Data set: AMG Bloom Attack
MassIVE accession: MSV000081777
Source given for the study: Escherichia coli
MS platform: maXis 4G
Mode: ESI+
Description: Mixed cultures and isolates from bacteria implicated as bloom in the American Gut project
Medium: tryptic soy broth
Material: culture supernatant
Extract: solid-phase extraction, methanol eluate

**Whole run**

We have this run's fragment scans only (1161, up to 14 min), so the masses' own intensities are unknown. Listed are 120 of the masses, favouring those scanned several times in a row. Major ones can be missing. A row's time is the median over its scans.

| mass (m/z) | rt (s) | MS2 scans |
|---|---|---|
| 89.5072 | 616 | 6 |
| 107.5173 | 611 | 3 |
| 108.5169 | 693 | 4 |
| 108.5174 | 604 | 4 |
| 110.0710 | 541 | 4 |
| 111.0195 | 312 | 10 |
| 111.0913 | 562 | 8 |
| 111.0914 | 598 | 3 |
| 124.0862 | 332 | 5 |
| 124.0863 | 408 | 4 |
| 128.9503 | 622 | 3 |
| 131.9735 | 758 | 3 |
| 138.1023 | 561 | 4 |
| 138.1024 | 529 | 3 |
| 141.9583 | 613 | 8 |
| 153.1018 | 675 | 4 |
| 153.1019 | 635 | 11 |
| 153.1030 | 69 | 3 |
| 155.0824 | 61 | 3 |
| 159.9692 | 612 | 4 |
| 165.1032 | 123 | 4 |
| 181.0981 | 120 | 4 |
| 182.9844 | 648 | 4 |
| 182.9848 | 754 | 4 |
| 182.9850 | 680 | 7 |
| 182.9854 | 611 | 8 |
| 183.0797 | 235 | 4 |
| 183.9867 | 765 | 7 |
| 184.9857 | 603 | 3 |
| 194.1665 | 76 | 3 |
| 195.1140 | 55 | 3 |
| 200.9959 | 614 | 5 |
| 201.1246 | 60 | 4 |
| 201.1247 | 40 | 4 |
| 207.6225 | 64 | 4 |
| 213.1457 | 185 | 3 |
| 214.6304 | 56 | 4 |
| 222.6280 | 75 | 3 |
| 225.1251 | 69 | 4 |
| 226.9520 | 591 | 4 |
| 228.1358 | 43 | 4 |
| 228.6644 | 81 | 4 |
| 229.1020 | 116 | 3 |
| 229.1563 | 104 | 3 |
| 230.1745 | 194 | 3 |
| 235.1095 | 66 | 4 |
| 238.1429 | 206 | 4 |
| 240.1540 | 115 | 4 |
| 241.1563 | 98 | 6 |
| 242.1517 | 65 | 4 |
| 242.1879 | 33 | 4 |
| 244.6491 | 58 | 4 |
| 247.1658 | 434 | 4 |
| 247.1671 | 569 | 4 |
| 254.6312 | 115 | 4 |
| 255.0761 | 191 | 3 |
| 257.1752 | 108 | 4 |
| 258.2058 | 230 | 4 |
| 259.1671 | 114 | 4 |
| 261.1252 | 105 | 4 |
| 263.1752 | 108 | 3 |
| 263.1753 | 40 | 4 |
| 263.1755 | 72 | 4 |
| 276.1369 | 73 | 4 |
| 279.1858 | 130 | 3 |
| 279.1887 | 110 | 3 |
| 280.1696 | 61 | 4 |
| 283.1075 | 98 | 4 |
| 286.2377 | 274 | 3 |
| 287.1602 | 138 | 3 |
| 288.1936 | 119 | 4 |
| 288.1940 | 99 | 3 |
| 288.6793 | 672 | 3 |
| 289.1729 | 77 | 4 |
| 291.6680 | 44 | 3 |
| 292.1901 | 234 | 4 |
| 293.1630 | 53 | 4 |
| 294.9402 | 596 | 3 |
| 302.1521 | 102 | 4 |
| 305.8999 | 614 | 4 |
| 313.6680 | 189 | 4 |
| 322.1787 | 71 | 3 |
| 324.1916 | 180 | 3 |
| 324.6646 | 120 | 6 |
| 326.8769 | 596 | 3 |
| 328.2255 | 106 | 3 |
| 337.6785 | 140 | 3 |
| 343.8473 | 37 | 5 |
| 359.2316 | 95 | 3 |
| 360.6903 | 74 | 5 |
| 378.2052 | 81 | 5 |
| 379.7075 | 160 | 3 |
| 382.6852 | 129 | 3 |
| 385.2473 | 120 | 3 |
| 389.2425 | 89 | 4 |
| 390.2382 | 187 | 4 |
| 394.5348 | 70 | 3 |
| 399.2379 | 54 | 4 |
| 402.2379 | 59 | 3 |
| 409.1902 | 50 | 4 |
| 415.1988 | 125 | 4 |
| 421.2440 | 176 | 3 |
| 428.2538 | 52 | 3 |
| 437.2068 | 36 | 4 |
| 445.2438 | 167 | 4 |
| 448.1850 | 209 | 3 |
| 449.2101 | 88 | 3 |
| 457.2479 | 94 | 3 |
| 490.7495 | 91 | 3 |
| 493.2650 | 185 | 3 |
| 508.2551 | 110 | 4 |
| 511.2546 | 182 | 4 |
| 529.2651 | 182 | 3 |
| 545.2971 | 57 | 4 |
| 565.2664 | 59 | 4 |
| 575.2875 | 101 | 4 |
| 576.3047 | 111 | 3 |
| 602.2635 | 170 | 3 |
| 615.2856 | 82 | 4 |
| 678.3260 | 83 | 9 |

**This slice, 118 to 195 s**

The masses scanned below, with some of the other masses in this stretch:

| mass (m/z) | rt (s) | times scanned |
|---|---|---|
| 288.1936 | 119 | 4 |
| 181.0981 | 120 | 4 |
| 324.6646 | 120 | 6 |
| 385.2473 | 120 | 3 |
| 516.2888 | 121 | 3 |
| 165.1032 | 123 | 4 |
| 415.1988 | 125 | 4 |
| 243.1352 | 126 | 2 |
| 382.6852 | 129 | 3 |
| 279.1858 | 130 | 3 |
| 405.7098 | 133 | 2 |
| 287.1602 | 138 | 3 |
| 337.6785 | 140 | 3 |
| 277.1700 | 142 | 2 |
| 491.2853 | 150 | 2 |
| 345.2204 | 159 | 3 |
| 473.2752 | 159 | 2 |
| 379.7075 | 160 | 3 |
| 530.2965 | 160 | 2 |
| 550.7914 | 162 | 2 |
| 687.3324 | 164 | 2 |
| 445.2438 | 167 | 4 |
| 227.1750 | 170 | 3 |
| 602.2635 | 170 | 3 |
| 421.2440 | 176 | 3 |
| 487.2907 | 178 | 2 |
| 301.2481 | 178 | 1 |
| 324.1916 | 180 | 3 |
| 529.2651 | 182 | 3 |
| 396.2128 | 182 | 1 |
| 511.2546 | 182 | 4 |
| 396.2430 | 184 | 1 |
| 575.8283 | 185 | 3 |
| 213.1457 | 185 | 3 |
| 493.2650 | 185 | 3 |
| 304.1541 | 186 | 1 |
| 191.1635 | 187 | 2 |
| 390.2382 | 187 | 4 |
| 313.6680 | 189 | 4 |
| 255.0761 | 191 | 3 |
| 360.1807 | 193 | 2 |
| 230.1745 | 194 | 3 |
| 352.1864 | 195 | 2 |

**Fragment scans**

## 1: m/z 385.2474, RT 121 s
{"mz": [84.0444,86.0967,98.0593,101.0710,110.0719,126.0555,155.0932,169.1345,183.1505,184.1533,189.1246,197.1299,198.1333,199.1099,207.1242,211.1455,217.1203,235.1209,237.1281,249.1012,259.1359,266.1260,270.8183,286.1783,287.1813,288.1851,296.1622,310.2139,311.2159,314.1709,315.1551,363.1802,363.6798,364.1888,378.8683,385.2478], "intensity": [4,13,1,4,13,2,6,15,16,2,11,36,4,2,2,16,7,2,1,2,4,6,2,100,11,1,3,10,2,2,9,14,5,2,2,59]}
Ion C18H33N4O5+, likely [M+H]+ of C18H32N4O5; structure open. Confidence 0.99.
Peak formulas, by exact mass:
  385.2478 = C18H33N4O5+ precursor
  310.2139 = C16H28N3O3+
  197.1299 = C10H17N2O2+
  189.1246 = C8H17N2O3+
  183.1505 = C10H19N2O+
  169.1345 = C9H17N2O+
  155.0932 = C6H11N4O+
  110.0719 = C5H8N3+
  101.0710 = C4H9N2O+
  86.0967 = C5H12N+
Candidates for C18H32N4O5 [M+H]+, with the chance of each:
  CC(C)CC(NC(=O)C1CCCN1C(=O)C(N)C(C)C)C(=O)NCC(=O)O (in silico): 0.15
  CCC(C)C(NC(=O)C1CCCN1C(=O)C(N)C(C)C)C(=O)NCC(=O)O (in silico): 0.04
  none of these: 0.81

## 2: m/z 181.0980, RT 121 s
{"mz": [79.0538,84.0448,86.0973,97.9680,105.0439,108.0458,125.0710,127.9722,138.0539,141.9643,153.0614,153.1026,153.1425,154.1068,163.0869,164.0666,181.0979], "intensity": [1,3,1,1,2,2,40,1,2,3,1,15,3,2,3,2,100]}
Composition C9H13N2O2+; not identified further. Confidence 1.00.
Peak formulas, by exact mass:
  181.0979 = C9H13N2O2+ precursor
  163.0869 = C9H11N2O+
  153.1026 = C8H13N2O+
  125.0710 = C6H9N2O+
  108.0458 = C6H6NO+
  105.0439 = C6H5N2+
  84.0448 = C4H6NO+

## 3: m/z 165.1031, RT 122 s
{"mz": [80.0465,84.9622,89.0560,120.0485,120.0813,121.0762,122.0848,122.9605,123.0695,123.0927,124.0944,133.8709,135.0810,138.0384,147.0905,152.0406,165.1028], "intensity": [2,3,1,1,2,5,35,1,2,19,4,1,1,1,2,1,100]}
Ion C9H13N2O+, likely [M+H]+ of C9H12N2O; structure open. Confidence 0.98. Likely class: Diazines.
Peak formulas, by exact mass:
  165.1028 = C9H13N2O+ precursor
  147.0905 = C9H11N2+
  123.0927 = C7H11N2+
  121.0762 = C7H9N2+
  120.0813 = C8H10N+

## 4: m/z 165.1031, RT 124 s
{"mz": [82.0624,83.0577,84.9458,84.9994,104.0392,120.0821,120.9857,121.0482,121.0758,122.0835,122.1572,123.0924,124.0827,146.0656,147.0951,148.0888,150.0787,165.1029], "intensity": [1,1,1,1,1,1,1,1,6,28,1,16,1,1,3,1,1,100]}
Ion C9H13N2O+, likely [M+H]+ of C9H12N2O; structure open. Confidence 0.92.
Peak formulas, by exact mass:
  165.1029 = C9H13N2O+ precursor
  123.0924 = C7H11N2+
  121.0758 = C7H9N2+
  120.0821 = C8H10N+

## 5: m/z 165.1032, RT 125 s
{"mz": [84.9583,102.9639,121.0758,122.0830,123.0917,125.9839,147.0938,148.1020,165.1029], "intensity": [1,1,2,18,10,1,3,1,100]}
Ion C9H13N2O+, likely [M+H]+ of C9H12N2O; structure open. Confidence 0.99.
Peak formulas, by exact mass:
  165.1029 = C9H13N2O+ precursor
  123.0917 = C7H11N2+
  121.0758 = C7H9N2+

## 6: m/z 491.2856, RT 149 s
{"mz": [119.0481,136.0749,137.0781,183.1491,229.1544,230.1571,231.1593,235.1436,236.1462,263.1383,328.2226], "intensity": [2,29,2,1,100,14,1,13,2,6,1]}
Composition C25H39N4O6+; not identified further. Confidence 0.99.
Peak formulas, by exact mass:
  263.1383 = C14H19N2O3+
  235.1436 = C13H19N2O2+
  229.1544 = C11H21N2O3+
  136.0749 = C8H10NO+

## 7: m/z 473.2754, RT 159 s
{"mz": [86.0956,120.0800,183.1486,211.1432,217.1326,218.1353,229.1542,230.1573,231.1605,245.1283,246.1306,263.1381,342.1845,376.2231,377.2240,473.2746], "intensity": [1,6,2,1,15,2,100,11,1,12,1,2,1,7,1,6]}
Ion C25H37N4O5+, likely [M+H]+ of C25H36N4O5; structure open. Confidence 1.00.
Peak formulas, by exact mass:
  473.2746 = C25H37N4O5+ precursor
  376.2231 = C20H30N3O4+
  245.1283 = C14H17N2O2+
  229.1542 = C11H21N2O3+
  217.1326 = C13H17N2O+
  120.0800 = C8H10N+
Candidates for C25H36N4O5 [M+H]+, with the chance of each:
  CCC(C)C(NC(=O)C1CCCN1C(=O)C(Cc1ccccc1)NC(=O)C1CCCN1)C(=O)O (in silico): 0.19
  CC(C)CC(NC(=O)C1CCCN1C(=O)C(Cc1ccccc1)NC(=O)C1CCCN1)C(=O)O (in silico): 0.03
  none of these: 0.78

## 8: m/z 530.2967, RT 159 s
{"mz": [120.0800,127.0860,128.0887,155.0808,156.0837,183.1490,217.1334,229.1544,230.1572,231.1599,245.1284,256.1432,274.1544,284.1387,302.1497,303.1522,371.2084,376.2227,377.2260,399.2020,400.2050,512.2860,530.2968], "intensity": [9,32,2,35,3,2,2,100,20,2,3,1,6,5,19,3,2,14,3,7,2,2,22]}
Ion C27H40N5O6+, likely [M+H]+ of C27H39N5O6; structure open. Confidence 0.99.
Peak formulas, by exact mass:
  530.2968 = C27H40N5O6+ precursor
  302.1497 = C16H20N3O3+
  284.1387 = C16H18N3O2+
  274.1544 = C15H20N3O2+
  229.1544 = C11H21N2O3+
  155.0808 = C7H11N2O2+
  127.0860 = C6H11N2O+
  120.0800 = C8H10N+
Candidates for C27H39N5O6 [M+H]+, with the chance of each:
  CCC(C)C(NC(=O)C1CCCN1C(=O)C(Cc1ccccc1)NC(=O)C1CCCN1C(=O)CN)C(=O)O: 0.49
  CC(C)CC(NC(=O)C1CCCN1C(=O)C(Cc1ccccc1)NC(=O)C1CCCN1C(=O)CN)C(=O)O: 0.21
  none of these: 0.30

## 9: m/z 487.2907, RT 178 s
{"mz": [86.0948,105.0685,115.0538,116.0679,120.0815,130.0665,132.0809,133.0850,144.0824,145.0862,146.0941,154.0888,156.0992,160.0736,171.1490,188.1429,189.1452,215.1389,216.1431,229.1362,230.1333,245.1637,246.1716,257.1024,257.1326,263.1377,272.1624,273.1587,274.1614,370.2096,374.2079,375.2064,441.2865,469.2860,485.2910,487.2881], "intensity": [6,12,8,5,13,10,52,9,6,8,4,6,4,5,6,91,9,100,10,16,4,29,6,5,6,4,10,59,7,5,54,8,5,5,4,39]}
Ion C26H39N4O5+, likely [M+H]+ of C26H38N4O5; structure open. Confidence 0.75.
Peak formulas, by exact mass:
  487.2881 = C26H39N4O5+ precursor
  441.2865 = C25H37N4O3+
  375.2064 = C24H27N2O2+
  370.2096 = C21H28N3O3+
  273.1587 = C16H21N2O2+
  263.1377 = C14H19N2O3+
  257.1326 = C20H17+
  257.1024 = C13H13N4O2+
  245.1637 = C15H21N2O+
  215.1389 = C10H19N2O3+
  188.1429 = C13H18N+
  171.1490 = C9H19N2O+
  145.0862 = C7H13O3+
  132.0809 = C9H10N+
  120.0815 = C8H10N+
  115.0538 = C9H7+
  105.0685 = C8H9+
  86.0948 = C5H12N+

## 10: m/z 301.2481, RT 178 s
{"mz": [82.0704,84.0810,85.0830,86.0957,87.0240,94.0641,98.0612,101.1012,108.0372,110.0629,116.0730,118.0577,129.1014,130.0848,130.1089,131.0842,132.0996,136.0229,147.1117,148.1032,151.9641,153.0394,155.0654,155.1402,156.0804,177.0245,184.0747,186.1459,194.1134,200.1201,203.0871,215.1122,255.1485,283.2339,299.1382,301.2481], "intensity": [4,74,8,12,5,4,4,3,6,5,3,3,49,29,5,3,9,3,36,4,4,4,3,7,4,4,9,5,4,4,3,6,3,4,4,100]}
[M+H]+ of C16H32N2O3; a weak lead is Lys-C10:0, CCCCCCCCCC(=O)NC(CCCCN)C(=O)O or something close to it. Confidence 0.58.
Peak formulas, by exact mass:
  301.2481 = C16H33N2O3+ precursor
  147.1117 = C6H15N2O2+
  131.0842 = C10H11+
  130.0848 = C6H12NO2+
  129.1014 = C6H13N2O+
  98.0612 = C5H8NO+
  94.0641 = C6H8N+
  86.0957 = C5H12N+
  84.0810 = C5H10N+
Candidates for C16H32N2O3 [M+H]+, with the chance of each:
  Lys-C10:0, CCCCCCCCCC(=O)NC(CCCCN)C(=O)O: 0.20
  C10:0 N-Acyl Lysine, CCCCCCCCCC(=O)NCCCCC(N)C(=O)O: 0.03
  none of these: 0.77

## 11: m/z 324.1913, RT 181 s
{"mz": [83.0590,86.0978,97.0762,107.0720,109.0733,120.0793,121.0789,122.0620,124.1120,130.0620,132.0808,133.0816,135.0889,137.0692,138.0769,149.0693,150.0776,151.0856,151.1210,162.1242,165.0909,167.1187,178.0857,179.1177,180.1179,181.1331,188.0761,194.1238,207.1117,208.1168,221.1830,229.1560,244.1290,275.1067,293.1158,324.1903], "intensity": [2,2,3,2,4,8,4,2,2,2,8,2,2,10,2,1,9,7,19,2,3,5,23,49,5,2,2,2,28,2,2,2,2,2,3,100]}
Ion C16H26N3O4+, likely [M+H]+ of C16H25N3O4; structure open. Confidence 0.83. Likely class: Carboxylic acids and derivatives. A better scan would help confirm this.
Peak formulas, by exact mass:
  324.1903 = C16H26N3O4+ precursor
  229.1560 = C11H21N2O3+
  207.1117 = C11H15N2O2+
  181.1331 = C10H17N2O+
  179.1177 = C10H15N2O+
  178.0857 = C10H12NO2+
  167.1187 = C9H15N2O+
  165.0909 = C10H13O2+
  151.1210 = C9H15N2+
  151.0856 = C8H11N2O+
  138.0769 = C4H12NO4+
  137.0692 = C7H9N2O+
  132.0808 = C9H10N+
  120.0793 = C8H10N+
  97.0762 = C5H9N2+

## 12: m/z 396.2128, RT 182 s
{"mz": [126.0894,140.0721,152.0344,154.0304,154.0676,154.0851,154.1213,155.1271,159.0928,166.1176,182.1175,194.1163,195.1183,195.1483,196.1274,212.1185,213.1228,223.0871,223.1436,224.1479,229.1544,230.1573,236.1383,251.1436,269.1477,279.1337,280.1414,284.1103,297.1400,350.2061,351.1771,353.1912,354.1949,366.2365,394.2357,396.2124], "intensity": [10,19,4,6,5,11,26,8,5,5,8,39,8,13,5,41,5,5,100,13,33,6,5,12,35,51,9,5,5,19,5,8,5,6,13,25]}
Ion C19H30N3O6+, likely [M+H]+ of C19H29N3O6; structure open. A better scan would help confirm this. Confidence 0.70.
Peak formulas, by exact mass:
  396.2124 = C19H30N3O6+ precursor
  350.2061 = C18H28N3O4+
  284.1103 = C13H18NO6+
  279.1337 = C14H19N2O4+
  269.1477 = C13H21N2O4+
  251.1436 = C18H19O+
  236.1383 = C12H18N3O2+
  229.1544 = C11H21N2O3+
  223.1436 = C12H19N2O2+
  212.1185 = C13H14N3+
  196.1274 = C6H18N3O4+
  195.1483 = C11H19N2O+
  194.1163 = C11H16NO2+
  182.1175 = C10H16NO2+
  166.1176 = C5H16N3O3+
  159.0928 = C10H11N2+
  154.1213 = C9H16NO+
  154.0851 = C8H12NO2+
  152.0344 = C7H6NO3+
  126.0894 = C7H12NO+

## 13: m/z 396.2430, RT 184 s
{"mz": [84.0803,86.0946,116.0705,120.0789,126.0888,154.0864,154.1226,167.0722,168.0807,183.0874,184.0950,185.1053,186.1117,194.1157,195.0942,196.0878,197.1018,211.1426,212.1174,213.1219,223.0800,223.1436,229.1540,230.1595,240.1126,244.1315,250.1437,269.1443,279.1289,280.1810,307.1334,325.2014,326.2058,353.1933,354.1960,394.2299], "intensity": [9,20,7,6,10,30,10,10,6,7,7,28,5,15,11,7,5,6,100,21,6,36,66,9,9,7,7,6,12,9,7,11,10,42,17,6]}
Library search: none. No confident formula. Low-mass fragments fit 116.0705 C5H10NO2+, 86.0946 C5H12N+, 84.0803 C5H10N+.

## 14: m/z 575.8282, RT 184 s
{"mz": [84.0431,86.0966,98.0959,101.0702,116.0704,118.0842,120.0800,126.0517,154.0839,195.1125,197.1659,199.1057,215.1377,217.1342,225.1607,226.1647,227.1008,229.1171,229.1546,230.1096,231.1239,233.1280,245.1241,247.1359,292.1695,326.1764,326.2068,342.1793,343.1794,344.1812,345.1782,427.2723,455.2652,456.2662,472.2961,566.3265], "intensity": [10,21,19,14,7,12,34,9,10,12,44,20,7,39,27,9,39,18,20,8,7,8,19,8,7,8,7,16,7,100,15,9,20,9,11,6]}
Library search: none. No confident formula. Low-mass fragments fit 116.0704 C5H10NO2+, 101.0702 C4H9N2O+, 98.0959 C6H12N+, 86.0966 C5H12N+.

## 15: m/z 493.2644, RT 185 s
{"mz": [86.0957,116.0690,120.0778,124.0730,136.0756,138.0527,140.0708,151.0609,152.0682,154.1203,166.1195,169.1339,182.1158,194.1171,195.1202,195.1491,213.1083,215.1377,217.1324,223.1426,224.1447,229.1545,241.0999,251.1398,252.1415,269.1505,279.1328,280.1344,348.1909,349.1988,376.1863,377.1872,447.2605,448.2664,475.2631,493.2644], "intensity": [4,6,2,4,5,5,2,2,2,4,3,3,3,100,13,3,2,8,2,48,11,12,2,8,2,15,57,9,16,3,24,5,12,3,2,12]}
Ion C24H37N4O7+, likely [M+H]+ of C24H36N4O7; structure open. Confidence 0.87.
Peak formulas, by exact mass:
  493.2644 = C24H37N4O7+ precursor
  447.2605 = C23H35N4O5+
  376.1863 = C19H26N3O5+
  348.1909 = C18H26N3O4+
  279.1328 = C14H19N2O4+
  229.1545 = C11H21N2O3+
  223.1426 = C12H19N2O2+
  215.1377 = C10H19N2O3+
  194.1171 = C11H16NO2+
  136.0756 = C8H10NO+
  86.0957 = C5H12N+

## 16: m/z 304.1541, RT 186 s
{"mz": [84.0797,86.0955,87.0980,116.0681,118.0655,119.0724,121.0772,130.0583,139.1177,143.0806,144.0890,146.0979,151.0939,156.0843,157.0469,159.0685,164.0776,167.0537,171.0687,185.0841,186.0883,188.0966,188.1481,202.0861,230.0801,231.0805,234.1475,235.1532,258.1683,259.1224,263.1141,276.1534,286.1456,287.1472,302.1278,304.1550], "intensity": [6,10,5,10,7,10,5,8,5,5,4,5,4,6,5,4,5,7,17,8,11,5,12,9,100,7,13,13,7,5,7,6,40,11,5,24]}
Tentative composition C17H22NO4+. Confidence 0.86.
Peak formulas, by exact mass:
  304.1550 = C17H22NO4+ precursor
  286.1456 = C17H20NO3+
  234.1475 = C14H20NO2+
  230.0801 = C13H12NO3+
  202.0861 = C12H12NO2+
  118.0655 = C8H8N+
  86.0955 = C5H12N+
  84.0797 = C5H10N+

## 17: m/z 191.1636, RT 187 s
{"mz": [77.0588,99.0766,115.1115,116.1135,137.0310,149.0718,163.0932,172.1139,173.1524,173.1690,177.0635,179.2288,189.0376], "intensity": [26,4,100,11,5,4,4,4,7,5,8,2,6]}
Ion C10H23O3+, likely [M+H]+ of C10H22O3; structure open. A better scan would help confirm this. Confidence 0.84.
Peak formulas, by exact mass:
  173.1524 = C10H21O2+
  115.1115 = C7H15O+
  77.0588 = C3H9O2+
Candidates for C10H22O3 [M+H]+, with the chance of each:
  1-(1-butoxypropan-2-yloxy)propan-2-ol, CCCCOCC(C)OCC(C)O: 0.12
  none of these: 0.88

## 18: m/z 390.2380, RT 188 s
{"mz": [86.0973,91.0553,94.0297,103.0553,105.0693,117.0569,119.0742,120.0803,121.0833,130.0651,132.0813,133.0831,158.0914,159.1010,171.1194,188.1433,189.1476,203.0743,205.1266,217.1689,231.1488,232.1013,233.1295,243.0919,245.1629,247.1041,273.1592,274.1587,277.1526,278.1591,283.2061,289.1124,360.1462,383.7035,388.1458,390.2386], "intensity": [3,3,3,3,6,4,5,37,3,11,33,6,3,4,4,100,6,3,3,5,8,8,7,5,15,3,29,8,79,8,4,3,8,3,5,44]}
Tentative composition C21H32N3O4+. Confidence 0.78.
Peak formulas, by exact mass:
  390.2386 = C21H32N3O4+ precursor
  283.2061 = C20H27O+
  277.1526 = C15H21N2O3+
  274.1587 = C20H20N+
  273.1592 = C16H21N2O2+
  245.1629 = C15H21N2O+
  231.1488 = C14H19N2O+
  217.1689 = C14H21N2+
  188.1433 = C13H18N+
  132.0813 = C9H10N+
  130.0651 = C9H8N+
  120.0803 = C8H10N+
  105.0693 = C8H9+

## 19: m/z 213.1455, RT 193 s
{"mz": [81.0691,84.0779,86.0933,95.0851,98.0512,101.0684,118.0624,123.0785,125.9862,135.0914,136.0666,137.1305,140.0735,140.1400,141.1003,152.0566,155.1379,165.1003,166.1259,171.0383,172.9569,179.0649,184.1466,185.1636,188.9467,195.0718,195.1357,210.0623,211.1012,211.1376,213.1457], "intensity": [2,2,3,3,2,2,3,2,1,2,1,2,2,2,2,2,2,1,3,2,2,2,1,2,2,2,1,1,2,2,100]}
Comes out with scan 17, and together they fit one molecule, C10H22O3, as [M+H]+ there and [M+Na]+ here. The ion is then C10H22NaO3+.

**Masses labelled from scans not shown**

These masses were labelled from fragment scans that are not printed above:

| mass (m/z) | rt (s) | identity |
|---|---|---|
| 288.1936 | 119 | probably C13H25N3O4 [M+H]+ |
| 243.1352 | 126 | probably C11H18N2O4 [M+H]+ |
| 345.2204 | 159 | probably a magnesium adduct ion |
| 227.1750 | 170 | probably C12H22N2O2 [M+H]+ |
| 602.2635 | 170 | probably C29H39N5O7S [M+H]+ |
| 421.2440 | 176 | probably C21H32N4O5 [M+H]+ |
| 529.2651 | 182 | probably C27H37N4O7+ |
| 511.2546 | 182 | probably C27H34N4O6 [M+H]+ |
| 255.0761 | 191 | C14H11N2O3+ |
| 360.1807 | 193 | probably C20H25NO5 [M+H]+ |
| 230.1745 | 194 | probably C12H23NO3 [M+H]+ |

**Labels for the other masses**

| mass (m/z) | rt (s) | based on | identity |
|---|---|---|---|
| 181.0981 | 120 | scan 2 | C9H13N2O2+ |
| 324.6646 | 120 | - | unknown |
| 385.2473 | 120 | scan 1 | probably C18H32N4O5 [M+H]+ |
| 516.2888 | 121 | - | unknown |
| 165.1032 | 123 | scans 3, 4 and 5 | probably C9H12N2O [M+H]+ |
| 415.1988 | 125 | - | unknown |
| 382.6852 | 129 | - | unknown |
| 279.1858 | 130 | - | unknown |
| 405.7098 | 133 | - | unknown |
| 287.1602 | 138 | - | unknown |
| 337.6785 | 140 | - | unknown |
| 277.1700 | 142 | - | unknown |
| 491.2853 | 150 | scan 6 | C25H39N4O6+ |
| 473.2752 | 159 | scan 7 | probably C25H36N4O5 [M+H]+ |
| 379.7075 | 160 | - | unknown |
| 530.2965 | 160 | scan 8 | probably C27H39N5O6 [M+H]+ |
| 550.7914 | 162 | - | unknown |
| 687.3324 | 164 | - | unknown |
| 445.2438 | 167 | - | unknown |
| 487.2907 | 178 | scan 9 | probably C26H38N4O5 [M+H]+ |
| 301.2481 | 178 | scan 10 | tentatively Lys-C10:0 or an isomer, C16H32N2O3 [M+H]+ |
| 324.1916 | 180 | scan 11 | probably C16H25N3O4 [M+H]+ |
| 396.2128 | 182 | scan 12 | probably C19H29N3O6 [M+H]+ |
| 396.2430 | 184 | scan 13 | unknown |
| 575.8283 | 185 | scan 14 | unknown |
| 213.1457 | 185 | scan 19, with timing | probably [M+Na]+ of the molecule that gives 191.1635 (C10H22O3) |
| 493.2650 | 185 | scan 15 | probably C24H36N4O7 [M+H]+ |
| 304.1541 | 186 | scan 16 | tentatively C17H22NO4+ |
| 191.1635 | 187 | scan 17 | probably C10H22O3 [M+H]+ |
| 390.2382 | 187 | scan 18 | tentatively C21H32N3O4+ |
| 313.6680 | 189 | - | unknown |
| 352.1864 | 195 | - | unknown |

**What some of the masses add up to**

- At 187 s, 2 masses probably come from one molecule, C10H22O3: 191.1635 [M+H]+ and 213.1457 [M+Na]+.